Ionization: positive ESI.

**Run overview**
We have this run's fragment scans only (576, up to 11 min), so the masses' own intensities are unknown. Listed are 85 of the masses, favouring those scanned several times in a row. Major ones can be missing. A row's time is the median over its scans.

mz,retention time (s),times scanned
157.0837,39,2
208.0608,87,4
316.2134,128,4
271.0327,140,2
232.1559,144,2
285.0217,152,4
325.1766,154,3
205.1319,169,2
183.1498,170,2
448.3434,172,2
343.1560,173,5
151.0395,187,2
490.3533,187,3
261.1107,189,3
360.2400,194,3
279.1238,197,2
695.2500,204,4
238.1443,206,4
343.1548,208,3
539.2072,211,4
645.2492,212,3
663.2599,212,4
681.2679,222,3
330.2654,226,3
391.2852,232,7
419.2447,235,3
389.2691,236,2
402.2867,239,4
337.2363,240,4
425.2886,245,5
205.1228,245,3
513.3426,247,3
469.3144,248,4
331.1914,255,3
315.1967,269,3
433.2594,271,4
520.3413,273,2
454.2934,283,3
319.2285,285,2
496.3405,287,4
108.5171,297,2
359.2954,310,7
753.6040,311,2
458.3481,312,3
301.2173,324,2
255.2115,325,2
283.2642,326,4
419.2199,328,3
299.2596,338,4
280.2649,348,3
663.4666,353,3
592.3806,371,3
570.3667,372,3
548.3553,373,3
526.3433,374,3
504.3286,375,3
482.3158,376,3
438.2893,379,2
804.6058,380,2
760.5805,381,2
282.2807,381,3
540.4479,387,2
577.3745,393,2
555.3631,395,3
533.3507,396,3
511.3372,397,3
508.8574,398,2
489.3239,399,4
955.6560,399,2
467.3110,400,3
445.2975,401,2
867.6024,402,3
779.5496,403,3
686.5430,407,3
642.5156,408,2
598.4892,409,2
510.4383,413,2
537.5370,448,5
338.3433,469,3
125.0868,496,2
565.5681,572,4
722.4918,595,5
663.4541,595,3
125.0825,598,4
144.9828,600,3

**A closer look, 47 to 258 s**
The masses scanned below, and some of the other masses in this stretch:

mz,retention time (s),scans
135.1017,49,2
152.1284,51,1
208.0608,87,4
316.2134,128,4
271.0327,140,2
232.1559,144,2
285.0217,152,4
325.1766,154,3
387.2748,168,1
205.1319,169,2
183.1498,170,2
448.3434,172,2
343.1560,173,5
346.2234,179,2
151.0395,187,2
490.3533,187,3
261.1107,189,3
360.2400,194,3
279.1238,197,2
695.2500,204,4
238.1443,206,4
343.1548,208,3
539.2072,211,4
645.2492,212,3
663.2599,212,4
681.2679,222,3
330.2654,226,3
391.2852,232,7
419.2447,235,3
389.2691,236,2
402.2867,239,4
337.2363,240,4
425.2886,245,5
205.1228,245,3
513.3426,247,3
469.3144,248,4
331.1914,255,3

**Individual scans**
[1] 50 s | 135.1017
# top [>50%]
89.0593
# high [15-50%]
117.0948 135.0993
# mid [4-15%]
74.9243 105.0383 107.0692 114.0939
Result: Likely formula C6H14O3 ([M+H]+, ion C6H15O3+).
Chance of each structure for C6H14O3 [M+H]+:
- 2-(2-Ethoxyethoxy)ethanol, CCOCCOCCO: 29%
- other: 71%
Fragment ions:
- 107.0692 C4H11O3+ loss of C2H4
- 89.0593 C4H9O2+ loss of C2H6O

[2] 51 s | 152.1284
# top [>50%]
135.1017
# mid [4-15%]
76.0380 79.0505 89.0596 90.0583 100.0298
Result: Appears at about the same time as scan 1, and together they fit one molecule, C6H14O3, as [M+H]+ there and [M+NH4]+ here. So this ion is probably C6H18NO3+.
Chance of each structure for C6H14O3 [M+NH4]+:
- 2-(2-Ethoxyethoxy)ethanol, CCOCCOCCO: 40%
- other: 60%
Fragment ions:
- 135.1017 C6H15O3+ loss of NH3
- 89.0596 C4H9O2+

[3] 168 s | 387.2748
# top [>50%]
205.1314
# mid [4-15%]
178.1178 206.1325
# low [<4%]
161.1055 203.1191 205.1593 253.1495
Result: Ion formula C20H36N4NaO2+; adduct and structure open.
Fragment ions:
- 205.1314 C10H18N2NaO+

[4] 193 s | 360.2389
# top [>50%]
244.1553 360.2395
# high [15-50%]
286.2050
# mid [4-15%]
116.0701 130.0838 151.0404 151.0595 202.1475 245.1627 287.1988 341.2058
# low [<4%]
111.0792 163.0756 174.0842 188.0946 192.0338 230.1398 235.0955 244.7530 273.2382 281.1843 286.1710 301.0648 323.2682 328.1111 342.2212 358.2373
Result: Ranked ion formulas (unconfirmed): C18H34NO6+, score 0.42.

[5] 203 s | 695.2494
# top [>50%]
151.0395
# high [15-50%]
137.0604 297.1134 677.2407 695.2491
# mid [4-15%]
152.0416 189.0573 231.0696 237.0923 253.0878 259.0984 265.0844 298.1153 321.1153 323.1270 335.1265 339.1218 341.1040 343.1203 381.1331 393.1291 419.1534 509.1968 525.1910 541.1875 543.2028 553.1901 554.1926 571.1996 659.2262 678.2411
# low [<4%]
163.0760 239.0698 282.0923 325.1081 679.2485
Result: Ion formula C40H39O11+; adduct and structure open.
Fragment ions:
- 695.2491 C40H39O11+ precursor
- 677.2407 C40H37O10+ loss of H2O
- 659.2262 C40H35O9+ loss of 2 H2O
- 571.1996 C33H31O9+
- 543.2028 C32H31O8+
- 541.1875 C32H29O8+
- 525.1910 C32H29O7+
- 509.1968 C32H29O6+
- 419.1534 C18H27O11+
- 393.1291 C30H17O+
- 381.1331 C22H21O6+
- 341.1040 C19H17O6+
- 339.1218 C20H19O5+
- 335.1265 C21H19O4+
- 323.1270 C20H19O4+
- 297.1134 C18H17O4+
- 265.0844 C17H13O3+
- 237.0923 C16H13O2+
- 231.0696 C6H15O9+
- 151.0395 C8H7O3+
- 137.0604 C8H9O2+

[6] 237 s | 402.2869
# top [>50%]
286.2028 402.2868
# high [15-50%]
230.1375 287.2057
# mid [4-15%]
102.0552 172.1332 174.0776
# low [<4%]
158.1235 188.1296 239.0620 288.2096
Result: [M+H]+ of C21H39NO6; best candidate, uncertain: butyl 3-[bis(3-butoxy-3-oxopropyl)amino]propanoate, CCCCOC(=O)CCN(CCC(=O)OCCCC)CCC(=O)OCCCC.
Chance of each structure for C21H39NO6 [M+H]+:
- butyl 3-[bis(3-butoxy-3-oxopropyl)amino]propanoate, CCCCOC(=O)CCN(CCC(=O)OCCCC)CCC(=O)OCCCC: 52%
- CC(C)COC(=O)CCN(CCC(=O)OCC(C)C)CCC(=O)OCC(C)C: 9%
- other: 39%
Fragment ions:
- 402.2868 C21H40NO6+ precursor
- 286.2028 C15H28NO4+
- 230.1375 C11H20NO4+
- 172.1332 C9H18NO2+
- 102.0552 C4H8NO2+

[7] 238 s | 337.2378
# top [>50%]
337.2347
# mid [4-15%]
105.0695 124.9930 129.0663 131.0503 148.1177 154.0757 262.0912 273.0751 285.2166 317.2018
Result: Likely formula C20H32O4 ([M+H]+, ion C20H33O4+).

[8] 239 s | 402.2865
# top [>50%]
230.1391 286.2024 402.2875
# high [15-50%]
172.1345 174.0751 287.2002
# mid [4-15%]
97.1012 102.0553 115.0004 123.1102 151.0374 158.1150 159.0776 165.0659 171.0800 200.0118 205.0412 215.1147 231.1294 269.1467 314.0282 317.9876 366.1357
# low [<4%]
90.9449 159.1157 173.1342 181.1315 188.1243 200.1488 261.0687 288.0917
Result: [M+H]+ of C21H39NO6; best candidate, uncertain: butyl 3-[bis(3-butoxy-3-oxopropyl)amino]propanoate, CCCCOC(=O)CCN(CCC(=O)OCCCC)CCC(=O)OCCCC.
Chance of each structure for C21H39NO6 [M+H]+:
- butyl 3-[bis(3-butoxy-3-oxopropyl)amino]propanoate, CCCCOC(=O)CCN(CCC(=O)OCCCC)CCC(=O)OCCCC: 50%
- CC(C)COC(=O)CCN(CCC(=O)OCC(C)C)CCC(=O)OCC(C)C: 9%
- other: 41%
Fragment ions:
- 402.2875 C21H40NO6+ precursor
- 287.2002 C19H27O2+
- 286.2024 C15H28NO4+
- 230.1391 C11H20NO4+
- 174.0751 C7H12NO4+
- 171.0800 C12H11O+
- 102.0553 C4H8NO2+
- 97.1012 C7H13+

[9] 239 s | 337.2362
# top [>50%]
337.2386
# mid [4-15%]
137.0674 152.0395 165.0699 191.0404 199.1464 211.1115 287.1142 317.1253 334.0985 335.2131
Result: Tentative composition C20H33O4+. This scan alone may not settle the call.

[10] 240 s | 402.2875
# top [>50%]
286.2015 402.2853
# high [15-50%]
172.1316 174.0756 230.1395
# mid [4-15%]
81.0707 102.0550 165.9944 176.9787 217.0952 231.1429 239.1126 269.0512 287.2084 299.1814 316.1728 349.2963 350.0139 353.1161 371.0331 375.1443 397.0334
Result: Low-mass fragments fit 102.0550 C4H8NO2+, 81.0707 C6H9+.

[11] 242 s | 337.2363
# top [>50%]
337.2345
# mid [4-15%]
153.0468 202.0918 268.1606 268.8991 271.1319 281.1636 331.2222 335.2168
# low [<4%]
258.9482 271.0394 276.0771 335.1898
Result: Tentative composition C20H33O4+. This scan alone may not settle the call.

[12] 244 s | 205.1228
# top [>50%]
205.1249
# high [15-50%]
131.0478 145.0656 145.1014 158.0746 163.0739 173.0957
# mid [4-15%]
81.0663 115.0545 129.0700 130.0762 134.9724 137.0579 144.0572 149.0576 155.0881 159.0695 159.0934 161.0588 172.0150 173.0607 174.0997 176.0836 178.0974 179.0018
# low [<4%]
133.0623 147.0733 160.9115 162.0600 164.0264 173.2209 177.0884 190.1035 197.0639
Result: Precursor loses CH4O to 173.0957, C2H4O2 to 145.1014. Ranked ion formulas (unconfirmed): C13H17O2+, score 0.73. Under C13H17O2+: assigned ions: 173.0957 C12H13O+, 161.0588 C10H9O2+, 145.1014 C11H13+, 145.0656 C10H9O+, 129.0700 C10H9+, 115.0545 C9H7+.

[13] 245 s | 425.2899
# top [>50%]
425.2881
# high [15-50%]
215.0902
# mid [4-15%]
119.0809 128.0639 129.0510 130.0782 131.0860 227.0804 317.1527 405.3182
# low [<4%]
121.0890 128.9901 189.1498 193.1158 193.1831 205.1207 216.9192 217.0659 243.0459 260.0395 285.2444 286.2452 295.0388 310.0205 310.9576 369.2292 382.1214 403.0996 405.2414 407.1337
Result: Tentative composition C24H41O6+.

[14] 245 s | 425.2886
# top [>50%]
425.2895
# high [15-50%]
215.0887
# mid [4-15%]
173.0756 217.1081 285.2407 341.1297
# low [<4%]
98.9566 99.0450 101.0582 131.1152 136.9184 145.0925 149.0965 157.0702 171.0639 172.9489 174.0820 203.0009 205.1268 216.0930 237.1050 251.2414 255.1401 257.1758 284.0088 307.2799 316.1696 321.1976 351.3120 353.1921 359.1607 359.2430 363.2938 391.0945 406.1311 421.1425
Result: Low-mass fragments fit 149.0965 C10H13O+, 99.0450 C5H7O2+.

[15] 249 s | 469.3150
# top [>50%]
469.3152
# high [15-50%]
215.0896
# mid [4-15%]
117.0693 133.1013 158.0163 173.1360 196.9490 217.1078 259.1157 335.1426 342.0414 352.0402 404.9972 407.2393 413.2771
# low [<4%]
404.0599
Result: Low-mass fragments fit 133.1013 C10H13+, 117.0693 C9H9+.

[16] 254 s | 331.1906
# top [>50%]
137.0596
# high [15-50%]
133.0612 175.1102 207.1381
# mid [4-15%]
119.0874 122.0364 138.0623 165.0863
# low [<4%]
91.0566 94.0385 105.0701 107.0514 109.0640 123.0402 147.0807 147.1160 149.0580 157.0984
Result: [M+H]+ of C20H26O4; best candidate, uncertain: dihydroguaiaretic acid, COc1cc(CC(C)C(C)Cc2ccc(O)c(OC)c2)ccc1O. This scan alone may not settle the call.
Chance of each structure for C20H26O4 [M+H]+:
- dihydroguaiaretic acid, COc1cc(CC(C)C(C)Cc2ccc(O)c(OC)c2)ccc1O: 67%
- dimethylnordihydroguarierate acid, COc1ccc(CC(C)C(C)Cc2ccc(OC)c(O)c2)cc1O: 3%
- other: 30%
Fragment ions:
- 207.1381 C13H19O2+
- 137.0596 C8H9O2+
- 122.0364 C7H6O2+•

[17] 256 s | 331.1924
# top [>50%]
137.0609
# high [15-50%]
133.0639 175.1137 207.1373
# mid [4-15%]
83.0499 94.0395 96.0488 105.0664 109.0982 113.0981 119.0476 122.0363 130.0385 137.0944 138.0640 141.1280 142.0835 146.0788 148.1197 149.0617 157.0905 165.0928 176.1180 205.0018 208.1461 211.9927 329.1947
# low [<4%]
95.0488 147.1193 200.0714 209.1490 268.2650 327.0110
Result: Ion formula C20H27O4+; adduct and structure open. This scan alone may not settle the call.

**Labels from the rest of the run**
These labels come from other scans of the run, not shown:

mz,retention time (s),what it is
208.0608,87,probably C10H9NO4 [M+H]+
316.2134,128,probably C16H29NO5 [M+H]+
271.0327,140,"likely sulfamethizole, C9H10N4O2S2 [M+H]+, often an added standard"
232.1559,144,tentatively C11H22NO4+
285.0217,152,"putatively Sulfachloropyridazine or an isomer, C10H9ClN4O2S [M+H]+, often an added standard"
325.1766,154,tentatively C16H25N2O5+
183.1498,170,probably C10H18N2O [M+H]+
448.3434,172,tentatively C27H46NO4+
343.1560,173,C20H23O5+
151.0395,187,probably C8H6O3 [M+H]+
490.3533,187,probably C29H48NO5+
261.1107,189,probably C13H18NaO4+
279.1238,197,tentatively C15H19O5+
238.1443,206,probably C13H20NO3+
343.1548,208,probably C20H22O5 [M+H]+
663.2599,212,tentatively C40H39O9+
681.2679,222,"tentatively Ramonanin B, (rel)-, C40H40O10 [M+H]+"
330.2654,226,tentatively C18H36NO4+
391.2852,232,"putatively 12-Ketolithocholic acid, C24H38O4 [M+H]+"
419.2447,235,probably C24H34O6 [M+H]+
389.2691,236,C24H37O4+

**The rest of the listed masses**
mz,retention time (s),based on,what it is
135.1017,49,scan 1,probably C6H14O3 [M+H]+
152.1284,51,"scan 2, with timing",probably [M+NH4]+ of the molecule that gives 135.1017 (C6H14O3)
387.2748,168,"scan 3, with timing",probably [2M+Na]+ of the molecule that gives 183.1498 (C10H18N2O)
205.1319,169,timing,probably [M+Na]+ of the molecule that gives 183.1498 (C10H18N2O)
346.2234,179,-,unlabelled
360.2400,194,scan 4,unlabelled
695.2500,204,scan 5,C40H39O11+
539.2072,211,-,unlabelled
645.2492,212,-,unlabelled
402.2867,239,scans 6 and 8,"tentatively butyl 3-[bis(3-butoxy-3-oxopropyl)amino]propanoate, C21H39NO6 [M+H]+, usually a lab contaminant"
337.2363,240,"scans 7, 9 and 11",probably C20H32O4 [M+H]+
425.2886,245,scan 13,tentatively C24H41O6+
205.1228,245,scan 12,unlabelled
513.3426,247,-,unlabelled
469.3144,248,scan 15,unlabelled
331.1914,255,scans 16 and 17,"tentatively dihydroguaiaretic acid, C20H26O4 [M+H]+"

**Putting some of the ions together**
- At 49 s, 2 masses probably come from one molecule, C6H14O3: 135.1017 [M+H]+ and 152.1284 [M+NH4]+.
- At 170 s, 3 masses probably come from one molecule, C10H18N2O: 183.1498 [M+H]+, 205.1319 [M+Na]+ and 387.2748 [2M+Na]+.